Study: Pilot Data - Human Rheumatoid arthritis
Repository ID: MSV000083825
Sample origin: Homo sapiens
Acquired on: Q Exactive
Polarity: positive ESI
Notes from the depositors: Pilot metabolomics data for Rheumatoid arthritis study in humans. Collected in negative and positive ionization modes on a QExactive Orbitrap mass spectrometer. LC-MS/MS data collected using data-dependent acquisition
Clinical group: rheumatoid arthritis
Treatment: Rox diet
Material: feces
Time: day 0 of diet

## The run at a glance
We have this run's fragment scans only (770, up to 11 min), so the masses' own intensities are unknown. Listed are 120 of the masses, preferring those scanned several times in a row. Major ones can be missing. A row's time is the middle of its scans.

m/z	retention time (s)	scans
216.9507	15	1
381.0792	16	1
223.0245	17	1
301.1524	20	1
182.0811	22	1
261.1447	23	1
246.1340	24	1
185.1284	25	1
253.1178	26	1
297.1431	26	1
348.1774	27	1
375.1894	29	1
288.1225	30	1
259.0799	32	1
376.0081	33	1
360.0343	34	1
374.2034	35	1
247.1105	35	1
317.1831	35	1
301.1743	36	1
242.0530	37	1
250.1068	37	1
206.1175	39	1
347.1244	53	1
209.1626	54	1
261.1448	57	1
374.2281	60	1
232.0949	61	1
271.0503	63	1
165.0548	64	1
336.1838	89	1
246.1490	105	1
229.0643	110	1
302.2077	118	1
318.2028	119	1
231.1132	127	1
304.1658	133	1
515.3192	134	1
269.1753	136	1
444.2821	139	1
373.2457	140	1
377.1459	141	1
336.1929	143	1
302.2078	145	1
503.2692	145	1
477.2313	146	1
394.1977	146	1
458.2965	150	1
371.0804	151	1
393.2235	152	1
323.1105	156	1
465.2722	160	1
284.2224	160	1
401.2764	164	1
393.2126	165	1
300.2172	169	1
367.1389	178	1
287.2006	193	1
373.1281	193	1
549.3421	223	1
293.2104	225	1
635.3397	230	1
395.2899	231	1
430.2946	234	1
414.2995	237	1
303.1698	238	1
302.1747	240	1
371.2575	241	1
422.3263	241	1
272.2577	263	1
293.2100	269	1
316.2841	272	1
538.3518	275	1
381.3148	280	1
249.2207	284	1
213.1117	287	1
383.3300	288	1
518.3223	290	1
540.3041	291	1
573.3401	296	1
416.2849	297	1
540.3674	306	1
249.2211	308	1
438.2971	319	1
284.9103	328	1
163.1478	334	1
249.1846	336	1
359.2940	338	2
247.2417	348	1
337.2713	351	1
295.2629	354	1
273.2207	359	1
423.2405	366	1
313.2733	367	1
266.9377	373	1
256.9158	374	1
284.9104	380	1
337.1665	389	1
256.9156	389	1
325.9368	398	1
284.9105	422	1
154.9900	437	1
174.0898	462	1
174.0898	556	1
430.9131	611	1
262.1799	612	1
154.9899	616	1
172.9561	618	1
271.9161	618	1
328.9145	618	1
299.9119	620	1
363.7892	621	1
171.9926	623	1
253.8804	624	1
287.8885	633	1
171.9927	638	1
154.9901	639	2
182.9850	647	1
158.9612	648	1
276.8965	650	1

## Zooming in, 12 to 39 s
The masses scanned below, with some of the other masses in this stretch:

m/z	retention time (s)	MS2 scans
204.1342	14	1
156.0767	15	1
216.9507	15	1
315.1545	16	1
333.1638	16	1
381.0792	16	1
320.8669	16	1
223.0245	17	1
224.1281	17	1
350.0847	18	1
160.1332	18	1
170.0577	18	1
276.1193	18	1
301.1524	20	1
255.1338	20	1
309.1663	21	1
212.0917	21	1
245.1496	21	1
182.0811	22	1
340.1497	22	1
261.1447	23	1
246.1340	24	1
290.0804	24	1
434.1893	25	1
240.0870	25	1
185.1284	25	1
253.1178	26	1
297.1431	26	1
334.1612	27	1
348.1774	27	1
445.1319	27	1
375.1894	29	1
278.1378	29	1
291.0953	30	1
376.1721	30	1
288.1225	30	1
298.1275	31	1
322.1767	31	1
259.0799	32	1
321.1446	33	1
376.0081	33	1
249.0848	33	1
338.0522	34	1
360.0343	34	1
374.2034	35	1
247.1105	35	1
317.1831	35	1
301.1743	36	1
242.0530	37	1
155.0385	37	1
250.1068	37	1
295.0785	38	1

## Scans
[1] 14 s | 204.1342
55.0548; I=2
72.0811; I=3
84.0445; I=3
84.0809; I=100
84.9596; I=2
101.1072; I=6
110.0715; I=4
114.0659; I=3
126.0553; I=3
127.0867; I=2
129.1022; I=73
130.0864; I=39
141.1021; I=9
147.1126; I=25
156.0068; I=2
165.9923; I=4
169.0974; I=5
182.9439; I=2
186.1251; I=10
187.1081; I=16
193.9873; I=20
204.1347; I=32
[M+H]+ of C8H17N3O3; probably GK dipeptide, NCCCCC(NC(=O)CN)C(=O)O or a near isomer.
Annotated peaks:
- 204.1347 precursor
- 187.1081 C8H15N2O3+
- 169.0974 C8H13N2O2+
- 147.1126 C6H15N2O2+
- 141.1021 C7H13N2O+
- 130.0864 C6H12NO2+
- 129.1022 C6H13N2O+
- 101.1072 C5H13N2+
- 84.0809 C5H10N+

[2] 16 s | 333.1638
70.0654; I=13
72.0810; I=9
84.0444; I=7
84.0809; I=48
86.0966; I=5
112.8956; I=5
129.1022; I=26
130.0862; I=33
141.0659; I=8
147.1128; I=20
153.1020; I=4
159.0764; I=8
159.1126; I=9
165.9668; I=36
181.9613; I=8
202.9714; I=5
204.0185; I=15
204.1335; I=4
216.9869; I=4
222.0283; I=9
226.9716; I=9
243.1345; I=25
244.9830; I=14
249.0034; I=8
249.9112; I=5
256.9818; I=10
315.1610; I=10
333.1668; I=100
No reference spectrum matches. No formula scored well. Fragments with one fitting formula: 159.0764 C6H11N2O3+, 147.1128 C6H15N2O2+, 141.0659 C6H9N2O2+, 130.0862 C6H12NO2+, 129.1022 C6H13N2O+, 86.0966 C5H12N+, 84.0809 C5H10N+, 84.0444 C4H6NO+, 72.0810 C4H10N+, 70.0654 C4H8N+. Commonly read as 84.0809 (lysine or pipecolate immonium), 70.0654 (proline immonium), though other structures fit.

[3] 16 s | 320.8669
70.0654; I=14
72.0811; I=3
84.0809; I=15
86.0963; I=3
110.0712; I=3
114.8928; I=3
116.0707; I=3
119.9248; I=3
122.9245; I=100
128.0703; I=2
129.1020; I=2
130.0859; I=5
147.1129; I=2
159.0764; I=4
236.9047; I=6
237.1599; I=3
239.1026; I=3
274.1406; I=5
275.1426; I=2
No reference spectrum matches. No formula scored well. Fragments with one fitting formula: 84.0809 C5H10N+, 70.0654 C4H8N+. Commonly read as 84.0809 (lysine or pipecolate immonium), though other structures fit.

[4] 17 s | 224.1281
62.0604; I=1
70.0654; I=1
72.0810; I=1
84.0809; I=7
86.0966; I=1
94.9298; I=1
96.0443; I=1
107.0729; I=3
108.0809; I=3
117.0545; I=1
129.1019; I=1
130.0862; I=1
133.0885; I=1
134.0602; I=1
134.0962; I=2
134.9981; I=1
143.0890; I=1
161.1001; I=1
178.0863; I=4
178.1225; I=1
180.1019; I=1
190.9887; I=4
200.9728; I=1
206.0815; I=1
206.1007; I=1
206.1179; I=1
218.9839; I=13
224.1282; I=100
Ion formula probably C12H18NO3+.
Annotated peaks:
- 224.1282 precursor
- 206.1179 C12H16NO2+
- 180.1019 C10H14NO2+
- 178.1225 C11H16NO+
- 178.0863 C10H12NO2+
- 134.0962 C9H12N+
- 134.0602 C8H8NO+
- 130.0862 C6H12NO2+
- 117.0545 C5H9O3+
- 108.0809 C7H10N+
- 107.0729 C7H9N+•
- 96.0443 C5H6NO+
- 86.0966 C5H12N+
- 84.0809 C5H10N+
- 72.0810 C4H10N+
- 70.0654 C4H8N+
- 62.0604 C2H8NO+

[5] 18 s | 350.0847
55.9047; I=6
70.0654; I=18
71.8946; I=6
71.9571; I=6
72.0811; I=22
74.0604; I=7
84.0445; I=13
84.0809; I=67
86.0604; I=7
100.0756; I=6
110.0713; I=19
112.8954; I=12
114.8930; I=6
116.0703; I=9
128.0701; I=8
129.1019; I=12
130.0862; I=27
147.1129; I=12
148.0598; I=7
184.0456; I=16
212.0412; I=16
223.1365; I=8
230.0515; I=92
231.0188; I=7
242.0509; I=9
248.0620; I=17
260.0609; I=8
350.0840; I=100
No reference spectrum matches. No formula scored well. Fragments with one fitting formula: 147.1129 C6H15N2O2+, 130.0862 C6H12NO2+, 116.0703 C5H10NO2+, 110.0713 C5H8N3+, 100.0756 C5H10NO+, 86.0604 C4H8NO+, 84.0809 C5H10N+, 84.0445 C4H6NO+, 74.0604 C3H8NO+, 72.0811 C4H10N+, 70.0654 C4H8N+. Commonly read as 110.0713 (histidine immonium), 84.0809 (lysine or pipecolate immonium), 70.0654 (proline immonium), though other structures fit.

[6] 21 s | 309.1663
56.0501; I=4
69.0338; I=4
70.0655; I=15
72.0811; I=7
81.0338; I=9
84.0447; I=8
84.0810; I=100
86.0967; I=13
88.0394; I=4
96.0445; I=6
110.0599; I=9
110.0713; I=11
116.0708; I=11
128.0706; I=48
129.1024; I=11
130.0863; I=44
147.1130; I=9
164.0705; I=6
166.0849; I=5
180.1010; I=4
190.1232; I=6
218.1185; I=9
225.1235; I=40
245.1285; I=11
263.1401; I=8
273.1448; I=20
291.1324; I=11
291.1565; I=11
Likely fructosyl-lysine, NC(CCCCNCC(=O)C(O)C(O)C(O)CO)C(=O)O (C12H24N2O7, [M+H]+). Class: Carboxylic acids and derivatives.
Annotated peaks:
- 291.1565 C12H23N2O6+
- 273.1448 C12H21N2O5+
- 225.1235 C11H17N2O3+
- 164.0705 C9H10NO2+
- 147.1130 C6H15N2O2+
- 130.0863 C6H12NO2+
- 129.1024 C6H13N2O+
- 128.0706 C6H10NO2+
- 116.0708 C5H10NO2+
- 110.0599 C6H8NO+
- 96.0445 C5H6NO+
- 86.0967 C5H12N+
- 84.0810 C5H10N+
- 84.0447 C4H6NO+
- 81.0338 C5H5O+
- 72.0811 C4H10N+
- 70.0655 C4H8N+
- 69.0338 C4H5O+
- 56.0501 C3H6N+
Ranked candidates for C12H24N2O7 [M+H]+:
- fructosyl-lysine, NC(CCCCNCC(=O)C(O)C(O)C(O)CO)C(=O)O, p=77%
- other, p=23%

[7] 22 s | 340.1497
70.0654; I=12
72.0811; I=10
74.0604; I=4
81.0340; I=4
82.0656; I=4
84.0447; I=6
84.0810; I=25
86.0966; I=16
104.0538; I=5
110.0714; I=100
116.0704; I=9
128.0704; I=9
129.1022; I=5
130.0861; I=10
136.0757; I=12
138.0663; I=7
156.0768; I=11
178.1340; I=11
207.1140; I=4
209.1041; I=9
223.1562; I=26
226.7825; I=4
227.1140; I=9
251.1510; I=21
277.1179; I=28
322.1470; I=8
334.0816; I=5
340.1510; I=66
Ion C15H22N3O6+, likely [M+H]+ of C15H21N3O6; structure open. A better scan would help confirm this.
Annotated peaks:
- 340.1510 precursor
- 277.1179 C14H17N2O4+
- 251.1510 C14H21NO3+•
- 223.1562 C13H21NO2+•
- 178.1340 C10H16N3+
- 156.0768 C6H10N3O2+
- 138.0663 C6H8N3O+
- 136.0757 C8H10NO+
- 130.0861 C6H12NO2+
- 129.1022 C6H13N2O+
- 128.0704 C6H10NO2+
- 116.0704 C5H10NO2+
- 110.0714 C5H8N3+
- 86.0966 C5H12N+
- 84.0810 C5H10N+
- 84.0447 C4H6NO+
- 82.0656 C5H8N+
- 81.0340 C5H5O+
- 74.0604 C3H8NO+
- 72.0811 C4H10N+
- 70.0654 C4H8N+

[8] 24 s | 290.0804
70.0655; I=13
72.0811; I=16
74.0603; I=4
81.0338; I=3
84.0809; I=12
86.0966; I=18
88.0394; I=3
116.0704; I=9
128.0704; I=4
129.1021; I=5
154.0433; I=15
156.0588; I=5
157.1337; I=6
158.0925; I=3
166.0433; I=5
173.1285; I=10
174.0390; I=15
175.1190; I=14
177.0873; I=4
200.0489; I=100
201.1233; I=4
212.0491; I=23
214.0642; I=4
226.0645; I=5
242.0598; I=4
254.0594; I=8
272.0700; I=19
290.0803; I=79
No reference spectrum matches. Tentative formulas, best first: C10H16N3O5S+, score 0.87. If right, neutral C10H15N3O5S, [M+H]+. Under C10H16N3O5S+: fragments: 272.0700 C10H14N3O4S+, 254.0594 C10H12N3O3S+, 226.0645 C9H12N3O2S+, 214.0642 C8H12N3O2S+, 212.0491 C8H10N3O2S+, 200.0489 C7H10N3O2S+, 174.0390 C6H8NO5+, 166.0433 C7H8N3S+, 156.0588 C6H10N3S+, 154.0433 C6H8N3S+, 129.1021 C6H13N2O+, 128.0704 C6H10NO2+, 116.0704 C5H10NO2+, 86.0966 C5H12N+, 84.0809 C5H10N+, 74.0603 C3H8NO+, 72.0811 C4H10N+, 70.0655 C4H8N+. Neutral losses: H2O to 272.0700.

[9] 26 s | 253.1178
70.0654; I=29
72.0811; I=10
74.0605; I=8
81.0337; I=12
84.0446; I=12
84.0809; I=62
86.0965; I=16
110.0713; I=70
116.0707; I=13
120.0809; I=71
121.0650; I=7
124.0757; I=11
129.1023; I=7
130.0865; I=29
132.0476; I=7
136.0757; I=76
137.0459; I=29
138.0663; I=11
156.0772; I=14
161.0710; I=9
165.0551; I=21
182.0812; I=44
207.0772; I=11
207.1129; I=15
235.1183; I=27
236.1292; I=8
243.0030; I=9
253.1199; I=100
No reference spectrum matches. No formula scored well. Neutral losses: CH2O2 to 207.1129, C2H6O to 207.0772, C5H7NO3 to 124.0757. Fragments with one fitting formula: 136.0757 C8H10NO+, 130.0865 C6H12NO2+, 129.1023 C6H13N2O+, 124.0757 C7H10NO+, 121.0650 C8H9O+, 120.0809 C8H10N+, 116.0707 C5H10NO2+, 110.0713 C5H8N3+, 86.0965 C5H12N+, 84.0809 C5H10N+, 84.0446 C4H6NO+, 81.0337 C5H5O+, 74.0605 C3H8NO+, 72.0811 C4H10N+, 70.0654 C4H8N+. Commonly read as 136.0757 (tyrosine immonium), 120.0809 (phenylalanine immonium), 110.0713 (histidine immonium), though other structures fit.

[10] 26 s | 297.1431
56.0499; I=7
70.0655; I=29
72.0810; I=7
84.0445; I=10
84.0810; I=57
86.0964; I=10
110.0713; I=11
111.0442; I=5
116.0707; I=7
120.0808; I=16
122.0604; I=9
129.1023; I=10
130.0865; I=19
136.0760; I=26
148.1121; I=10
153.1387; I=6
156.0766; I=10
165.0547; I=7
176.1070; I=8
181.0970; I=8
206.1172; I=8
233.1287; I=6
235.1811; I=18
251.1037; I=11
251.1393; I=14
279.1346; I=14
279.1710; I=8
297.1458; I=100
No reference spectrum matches. Tentative formulas, best first: C14H21N2O5+, score 0.81. If right, neutral C14H20N2O5, [M+H]+. Under C14H21N2O5+: assigned product ions: 279.1346 C14H19N2O4+, 251.1393 C13H19N2O3+, 251.1037 C12H15N2O4+, 233.1287 C13H17N2O2+, 206.1172 C12H16NO2+, 181.0970 C9H13N2O2+, 176.1070 C11H14NO+, 165.0547 C9H9O3+, 153.1387 C9H17N2+, 148.1121 C10H14N+, 136.0760 C8H10NO+, 130.0865 C6H12NO2+, 129.1023 C6H13N2O+, 122.0604 C7H8NO+, 120.0808 C8H10N+, 116.0707 C5H10NO2+, 111.0442 C6H7O2+, 86.0964 C5H12N+, 84.0810 C5H10N+, 84.0445 C4H6NO+, 72.0810 C4H10N+, 70.0655 C4H8N+, 56.0499 C3H6N+. Neutral losses: CH2O2 to 251.1393, CH2O2 + H2O to 233.1287.

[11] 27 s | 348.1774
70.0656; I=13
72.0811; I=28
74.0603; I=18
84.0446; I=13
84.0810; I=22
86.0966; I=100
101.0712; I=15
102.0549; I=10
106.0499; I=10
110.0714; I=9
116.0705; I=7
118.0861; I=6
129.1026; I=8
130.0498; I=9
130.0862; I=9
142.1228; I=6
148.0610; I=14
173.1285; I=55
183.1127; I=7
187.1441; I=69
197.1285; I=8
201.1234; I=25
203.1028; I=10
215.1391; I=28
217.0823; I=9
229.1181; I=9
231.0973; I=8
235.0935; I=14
Ion C14H26N3O7+, likely [M+H]+ of C14H25N3O7; structure open. A better scan would help confirm this.
Annotated peaks:
- 235.0935 C8H15N2O6+
- 231.0973 C9H15N2O5+
- 229.1181 C10H17N2O4+
- 217.0823 C8H13N2O5+
- 215.1391 C10H19N2O3+
- 203.1028 C8H15N2O4+
- 201.1234 C9H17N2O3+
- 197.1285 C10H17N2O2+
- 187.1441 C9H19N2O2+
- 183.1127 C9H15N2O2+
- 173.1285 C8H17N2O2+
- 148.0610 C5H10NO4+
- 142.1228 C8H16NO+
- 130.0862 C6H12NO2+
- 130.0498 C5H8NO3+
- 129.1026 C6H13N2O+
- 118.0861 C5H12NO2+
- 116.0705 C5H10NO2+
- 110.0714 C5H8N3+
- 106.0499 C3H8NO3+
- 102.0549 C4H8NO2+
- 101.0712 C4H9N2O+
- 86.0966 C5H12N+
- 84.0810 C5H10N+
- 84.0446 C4H6NO+
- 74.0603 C3H8NO+
- 72.0811 C4H10N+
- 70.0656 C4H8N+
Ranked candidates for C14H25N3O7 [M+H]+:
- Leu-Ser-Glu, CC(C)CC(N)C(=O)NC(CO)C(=O)NC(CCC(=O)O)C(=O)O, p=10%
- other, p=90%

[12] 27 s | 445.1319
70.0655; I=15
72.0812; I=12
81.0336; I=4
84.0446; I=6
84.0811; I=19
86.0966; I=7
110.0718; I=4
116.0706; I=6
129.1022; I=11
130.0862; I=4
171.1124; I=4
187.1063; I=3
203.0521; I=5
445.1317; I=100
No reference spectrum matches. Tentative formulas, best first: C24H21N4O3S+, score 0.11. Fragments with one fitting formula: 130.0862 C6H12NO2+, 129.1022 C6H13N2O+, 116.0706 C5H10NO2+, 86.0966 C5H12N+, 84.0811 C5H10N+, 84.0446 C4H6NO+, 81.0336 C5H5O+, 72.0812 C4H10N+, 70.0655 C4H8N+. Commonly read as 86.0966 (leucine or isoleucine immonium), 84.0811 (lysine or pipecolate immonium), 84.0446 (glutamate or glutamine fragment), though other structures fit.

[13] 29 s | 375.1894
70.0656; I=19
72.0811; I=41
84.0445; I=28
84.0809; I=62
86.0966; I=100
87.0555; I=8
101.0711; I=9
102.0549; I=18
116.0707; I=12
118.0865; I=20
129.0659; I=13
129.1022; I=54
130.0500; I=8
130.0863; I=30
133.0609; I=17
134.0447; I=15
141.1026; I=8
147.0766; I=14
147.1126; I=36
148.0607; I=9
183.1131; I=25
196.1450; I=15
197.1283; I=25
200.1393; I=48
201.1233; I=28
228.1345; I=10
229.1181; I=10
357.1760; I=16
Tentatively Asp-Leu-Gln, CC(C)CC(NC(=O)C(N)CC(=O)O)C(=O)NC(CCC(N)=O)C(=O)O or a related isomer (C15H26N4O7, [M+H]+).
Annotated peaks:
- 357.1760 C15H25N4O6+
- 229.1181 C10H17N2O4+
- 228.1345 C10H18N3O3+
- 201.1233 C9H17N2O3+
- 200.1393 C9H18N3O2+
- 197.1283 C10H17N2O2+
- 196.1450 C10H18N3O+
- 183.1131 C9H15N2O2+
- 148.0607 C5H10NO4+
- 147.1126 C6H15N2O2+
- 147.0766 C5H11N2O3+
- 141.1026 C7H13N2O+
- 134.0447 C4H8NO4+
- 133.0609 C4H9N2O3+
- 130.0863 C6H12NO2+
- 130.0500 C5H8NO3+
- 129.1022 C6H13N2O+
- 129.0659 C5H9N2O2+
- 118.0865 C5H12NO2+
- 116.0707 C5H10NO2+
- 102.0549 C4H8NO2+
- 101.0711 C4H9N2O+
- 87.0555 C3H7N2O+
- 86.0966 C5H12N+
- 84.0809 C5H10N+
- 84.0445 C4H6NO+
- 72.0811 C4H10N+
- 70.0656 C4H8N+

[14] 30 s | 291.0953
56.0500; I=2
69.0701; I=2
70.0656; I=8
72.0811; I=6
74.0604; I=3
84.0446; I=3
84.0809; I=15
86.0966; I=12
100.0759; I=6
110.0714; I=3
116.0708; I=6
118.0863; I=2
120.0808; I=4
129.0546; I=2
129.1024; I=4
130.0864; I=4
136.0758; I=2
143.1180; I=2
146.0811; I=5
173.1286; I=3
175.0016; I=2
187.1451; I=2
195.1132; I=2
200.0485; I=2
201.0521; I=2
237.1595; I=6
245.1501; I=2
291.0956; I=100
Ion formula probably C12H16N2NaO5+.
Annotated peaks:
- 291.0956 precursor
- 201.0521 C10H10NaO3+
- 195.1132 C10H15N2O2+
- 146.0811 C6H12NO3+
- 136.0758 C8H10NO+
- 130.0864 C6H12NO2+
- 129.1024 C6H13N2O+
- 129.0546 C6H9O3+
- 120.0808 C8H10N+
- 118.0863 C5H12NO2+
- 116.0708 C5H10NO2+
- 100.0759 C5H10NO+
- 86.0966 C5H12N+
- 84.0809 C5H10N+
- 84.0446 C4H6NO+
- 74.0604 C3H8NO+
- 72.0811 C4H10N+
- 70.0656 C4H8N+
- 69.0701 C5H9+
- 56.0500 C3H6N+

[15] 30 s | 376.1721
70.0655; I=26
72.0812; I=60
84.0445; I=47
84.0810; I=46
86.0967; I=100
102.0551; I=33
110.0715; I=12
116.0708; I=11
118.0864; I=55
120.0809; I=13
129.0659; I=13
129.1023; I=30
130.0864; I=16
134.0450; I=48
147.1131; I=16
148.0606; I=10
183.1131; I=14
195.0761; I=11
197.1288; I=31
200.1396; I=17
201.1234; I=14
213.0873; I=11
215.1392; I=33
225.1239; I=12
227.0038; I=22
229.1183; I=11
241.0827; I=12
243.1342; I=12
Tentatively Glu-Glu-Val, CC(C)C(NC(=O)C(CCC(=O)O)NC(=O)C(N)CCC(=O)O)C(=O)O or a related isomer (C15H25N3O8, [M+H]+).
Annotated peaks:
- 243.1342 C11H19N2O4+
- 241.0827 C10H13N2O5+
- 229.1183 C10H17N2O4+
- 225.1239 C11H17N2O3+
- 215.1392 C10H19N2O3+
- 213.0873 C9H13N2O4+
- 201.1234 C9H17N2O3+
- 200.1396 C9H18N3O2+
- 197.1288 C10H17N2O2+
- 195.0761 C9H11N2O3+
- 183.1131 C9H15N2O2+
- 148.0606 C5H10NO4+
- 147.1131 C6H15N2O2+
- 134.0450 C4H8NO4+
- 130.0864 C6H12NO2+
- 129.1023 C6H13N2O+
- 129.0659 C5H9N2O2+
- 120.0809 C8H10N+
- 118.0864 C5H12NO2+
- 116.0708 C5H10NO2+
- 110.0715 C5H8N3+
- 102.0551 C4H8NO2+
- 86.0967 C5H12N+
- 84.0810 C5H10N+
- 84.0445 C4H6NO+
- 72.0812 C4H10N+
- 70.0655 C4H8N+

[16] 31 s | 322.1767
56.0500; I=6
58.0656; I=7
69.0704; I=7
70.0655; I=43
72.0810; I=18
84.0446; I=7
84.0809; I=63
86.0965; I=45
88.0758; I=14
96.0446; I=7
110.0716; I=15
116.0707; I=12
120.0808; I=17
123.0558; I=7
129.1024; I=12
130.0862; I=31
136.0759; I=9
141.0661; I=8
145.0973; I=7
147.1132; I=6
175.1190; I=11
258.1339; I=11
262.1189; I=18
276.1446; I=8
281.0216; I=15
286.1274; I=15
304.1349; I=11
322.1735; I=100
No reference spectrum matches. No formula scored well. Fragments with one fitting formula: 147.1132 C6H15N2O2+, 145.0973 C6H13N2O2+, 141.0661 C6H9N2O2+, 136.0759 C8H10NO+, 130.0862 C6H12NO2+, 129.1024 C6H13N2O+, 123.0558 C6H7N2O+, 120.0808 C8H10N+, 116.0707 C5H10NO2+, 96.0446 C5H6NO+, 88.0758 C4H10NO+, 86.0965 C5H12N+, 84.0809 C5H10N+, 84.0446 C4H6NO+, 72.0810 C4H10N+, 70.0655 C4H8N+, 69.0704 C5H9+, 58.0656 C3H8N+, 56.0500 C3H6N+. Commonly read as 120.0808 (phenylalanine immonium), 86.0965 (leucine or isoleucine immonium), 84.0809 (lysine or pipecolate immonium), though other structures fit.

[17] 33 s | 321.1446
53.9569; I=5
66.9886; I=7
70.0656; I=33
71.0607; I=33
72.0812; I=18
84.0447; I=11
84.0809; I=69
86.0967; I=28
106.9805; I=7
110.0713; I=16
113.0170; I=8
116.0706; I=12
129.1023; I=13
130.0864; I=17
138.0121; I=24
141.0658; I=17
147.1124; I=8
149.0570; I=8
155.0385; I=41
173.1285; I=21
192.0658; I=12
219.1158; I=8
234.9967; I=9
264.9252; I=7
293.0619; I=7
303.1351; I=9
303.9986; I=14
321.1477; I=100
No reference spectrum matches. No formula scored well. Neutral losses: H2O to 303.1351. Fragments with one fitting formula: 173.1285 C8H17N2O2+, 147.1124 C6H15N2O2+, 141.0658 C6H9N2O2+, 130.0864 C6H12NO2+, 129.1023 C6H13N2O+, 116.0706 C5H10NO2+, 110.0713 C5H8N3+, 86.0967 C5H12N+, 84.0809 C5H10N+, 84.0447 C4H6NO+, 72.0812 C4H10N+, 71.0607 C3H7N2+, 70.0656 C4H8N+. Commonly read as 110.0713 (histidine immonium), 86.0967 (leucine or isoleucine immonium), 84.0809 (lysine or pipecolate immonium), though other structures fit.

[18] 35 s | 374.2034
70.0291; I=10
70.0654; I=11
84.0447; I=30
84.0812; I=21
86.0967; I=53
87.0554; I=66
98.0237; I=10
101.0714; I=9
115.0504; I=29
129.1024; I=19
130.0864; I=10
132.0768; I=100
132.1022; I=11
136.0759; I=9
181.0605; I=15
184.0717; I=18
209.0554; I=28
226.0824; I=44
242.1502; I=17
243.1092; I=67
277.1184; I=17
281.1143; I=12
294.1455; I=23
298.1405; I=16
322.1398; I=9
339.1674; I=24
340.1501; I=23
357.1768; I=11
Tentatively Asn-Gln-Ile, CCC(C)C(NC(=O)C(CCC(N)=O)NC(=O)C(N)CC(N)=O)C(=O)O or a related isomer (C15H27N5O6, [M+H]+). Class: Polypeptides.
Annotated peaks:
- 357.1768 C15H25N4O6+
- 339.1674 C15H23N4O5+
- 298.1405 C13H20N3O5+
- 294.1455 C14H20N3O4+
- 281.1143 C13H17N2O5+
- 277.1184 C14H17N2O4+
- 243.1092 C9H15N4O4+
- 242.1502 C11H20N3O3+
- 226.0824 C9H12N3O4+
- 184.0717 C7H10N3O3+
- 181.0605 C8H9N2O3+
- 136.0759 C8H10NO+
- 132.1022 C6H14NO2+
- 132.0768 C4H10N3O2+
- 130.0864 C6H12NO2+
- 129.1024 C6H13N2O+
- 115.0504 C4H7N2O2+
- 101.0714 C4H9N2O+
- 98.0237 C4H4NO2+
- 87.0554 C3H7N2O+
- 86.0967 C5H12N+
- 84.0812 C5H10N+
- 84.0447 C4H6NO+
- 70.0654 C4H8N+
- 70.0291 C3H4NO+
Ranked candidates for C15H27N5O6 [M+H]+:
- Asn-Gln-Ile, CCC(C)C(NC(=O)C(CCC(N)=O)NC(=O)C(N)CC(N)=O)C(=O)O, p=20%
- Asn-Gln-Leu, CC(C)CC(NC(=O)C(CCC(N)=O)NC(=O)C(N)CC(N)=O)C(=O)O, p=11%
- other, p=69%

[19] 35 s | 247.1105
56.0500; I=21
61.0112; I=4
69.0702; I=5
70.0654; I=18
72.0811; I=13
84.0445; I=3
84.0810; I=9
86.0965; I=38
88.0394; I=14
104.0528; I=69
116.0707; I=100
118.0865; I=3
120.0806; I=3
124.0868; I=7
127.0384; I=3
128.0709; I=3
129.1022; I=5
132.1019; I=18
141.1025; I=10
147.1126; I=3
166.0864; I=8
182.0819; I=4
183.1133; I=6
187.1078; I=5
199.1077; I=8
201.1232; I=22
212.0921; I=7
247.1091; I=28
Tentatively Methionylproline, CSCCC(N)C(=O)N1CCCC1C(=O)O or a related isomer (C10H18N2O3S, [M+H]+).
Annotated peaks:
- 247.1091 precursor
- 201.1232 C9H17N2O3+
- 199.1077 C9H15N2O3+
- 187.1078 C8H15N2O3+
- 183.1133 C9H15N2O2+
- 182.0819 C9H12NO3+
- 166.0864 C9H12NO2+
- 141.1025 C7H13N2O+
- 132.1019 C6H14NO2+
- 129.1022 C6H13N2O+
- 116.0707 C5H10NO2+
- 104.0528 C4H10NS+
- 88.0394 C3H6NO2+
- 86.0965 C5H12N+
- 84.0810 C5H10N+
- 72.0811 C4H10N+
- 70.0654 C4H8N+
- 69.0702 C5H9+
- 61.0112 C2H5S+
- 56.0500 C3H6N+

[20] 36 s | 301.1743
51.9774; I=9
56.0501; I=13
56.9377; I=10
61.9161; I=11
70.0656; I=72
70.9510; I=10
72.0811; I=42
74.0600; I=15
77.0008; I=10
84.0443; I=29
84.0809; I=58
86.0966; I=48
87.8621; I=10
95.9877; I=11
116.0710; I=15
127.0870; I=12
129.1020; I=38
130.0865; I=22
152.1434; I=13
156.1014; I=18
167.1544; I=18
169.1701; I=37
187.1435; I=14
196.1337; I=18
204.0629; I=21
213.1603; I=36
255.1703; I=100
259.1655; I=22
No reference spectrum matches. Tentative formulas, best first: C14H25N2O5+, score 0.57. If right, neutral C14H24N2O5, [M+H]+. Under C14H25N2O5+: peaks explained: 259.1655 C12H23N2O4+, 255.1703 C13H23N2O3+, 213.1603 C11H21N2O2+, 196.1337 C11H18NO2+, 187.1435 C9H19N2O2+, 169.1701 C10H21N2+, 167.1544 C10H19N2+, 156.1014 C8H14NO2+, 152.1434 C10H18N+, 130.0865 C6H12NO2+, 129.1020 C6H13N2O+, 127.0870 C6H11N2O+, 116.0710 C5H10NO2+, 86.0966 C5H12N+, 84.0809 C5H10N+, 84.0443 C4H6NO+, 74.0600 C3H8NO+, 72.0811 C4H10N+, 70.0656 C4H8N+, 56.0501 C3H6N+. Neutral losses: CH2O2 to 255.1703.

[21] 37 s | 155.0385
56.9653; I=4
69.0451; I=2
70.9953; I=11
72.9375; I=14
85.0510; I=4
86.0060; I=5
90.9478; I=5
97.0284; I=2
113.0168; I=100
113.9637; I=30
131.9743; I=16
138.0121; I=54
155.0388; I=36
Tentatively 2-[4-(hydroxymethyl)-1,3-thiazol-2-yl]guanidine, NC(N)=Nc1nc(CO)cs1 (C5H8N4OS, [M+H-H2O]+).
Annotated peaks:
- 155.0388 precursor
- 138.0121 C5H4N3S+
- 113.0168 C4H5N2S+
- 86.0060 C3H4NS+
- 70.9953 C3H3S+
Ranked candidates for C5H8N4OS [M+H-H2O]+:
- 2-[4-(hydroxymethyl)-1,3-thiazol-2-yl]guanidine, NC(N)=Nc1nc(CO)cs1, p=64%
- other, p=36%

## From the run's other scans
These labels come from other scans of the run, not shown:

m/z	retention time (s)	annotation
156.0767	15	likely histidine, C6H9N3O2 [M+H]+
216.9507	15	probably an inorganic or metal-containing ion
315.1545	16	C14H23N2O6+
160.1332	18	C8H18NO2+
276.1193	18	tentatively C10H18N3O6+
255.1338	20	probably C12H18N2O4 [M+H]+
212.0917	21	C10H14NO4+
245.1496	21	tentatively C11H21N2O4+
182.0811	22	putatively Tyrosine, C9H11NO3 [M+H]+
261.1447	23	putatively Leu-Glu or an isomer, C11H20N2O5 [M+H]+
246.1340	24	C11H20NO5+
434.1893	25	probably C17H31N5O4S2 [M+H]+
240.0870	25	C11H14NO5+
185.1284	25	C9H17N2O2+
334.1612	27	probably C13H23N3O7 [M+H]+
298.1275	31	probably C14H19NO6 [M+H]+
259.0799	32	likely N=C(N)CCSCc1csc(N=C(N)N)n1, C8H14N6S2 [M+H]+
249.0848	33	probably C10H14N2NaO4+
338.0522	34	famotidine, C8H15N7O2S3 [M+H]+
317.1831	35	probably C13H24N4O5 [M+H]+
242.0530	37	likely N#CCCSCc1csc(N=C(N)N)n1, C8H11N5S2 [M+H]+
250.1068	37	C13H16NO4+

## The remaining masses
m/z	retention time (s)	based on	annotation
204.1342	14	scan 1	likely GK dipeptide or an isomer, C8H17N3O3 [M+H]+
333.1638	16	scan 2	unknown
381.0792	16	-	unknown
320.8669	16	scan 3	unknown
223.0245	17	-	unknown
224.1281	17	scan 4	tentatively C12H18NO3+
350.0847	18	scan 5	unknown
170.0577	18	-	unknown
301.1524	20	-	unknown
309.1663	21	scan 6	likely fructosyl-lysine, C12H24N2O7 [M+H]+
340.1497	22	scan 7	probably C15H21N3O6 [M+H]+
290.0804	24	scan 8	unknown
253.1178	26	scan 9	unknown
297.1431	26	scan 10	unknown
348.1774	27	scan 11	probably C14H25N3O7 [M+H]+
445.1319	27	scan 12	unknown
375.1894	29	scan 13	tentatively Asp-Leu-Gln or an isomer, C15H26N4O7 [M+H]+
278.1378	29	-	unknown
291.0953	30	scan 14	tentatively C12H16N2NaO5+
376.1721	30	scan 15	tentatively Glu-Glu-Val or an isomer, C15H25N3O8 [M+H]+
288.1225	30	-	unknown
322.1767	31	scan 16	unknown
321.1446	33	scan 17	unknown
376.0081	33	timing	probably [M+K]+ of the molecule that gives 338.0522 (famotidine)
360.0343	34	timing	probably [M+Na]+ of the molecule that gives 338.0522 (famotidine)
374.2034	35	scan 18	tentatively Asn-Gln-Ile or an isomer, C15H27N5O6 [M+H]+
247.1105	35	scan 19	tentatively Methionylproline or an isomer, C10H18N2O3S [M+H]+
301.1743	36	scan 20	unknown
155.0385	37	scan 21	tentatively 2-[4-(hydroxymethyl)-1,3-thiazol-2-yl]guanidine, C5H8N4OS [M+H-H2O]+
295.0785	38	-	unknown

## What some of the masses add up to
- At 34 s, 3 masses probably come from one molecule, famotidine (C8H15N7O2S3): 338.0522 [M+H]+, 360.0343 [M+Na]+ and 376.0081 [M+K]+.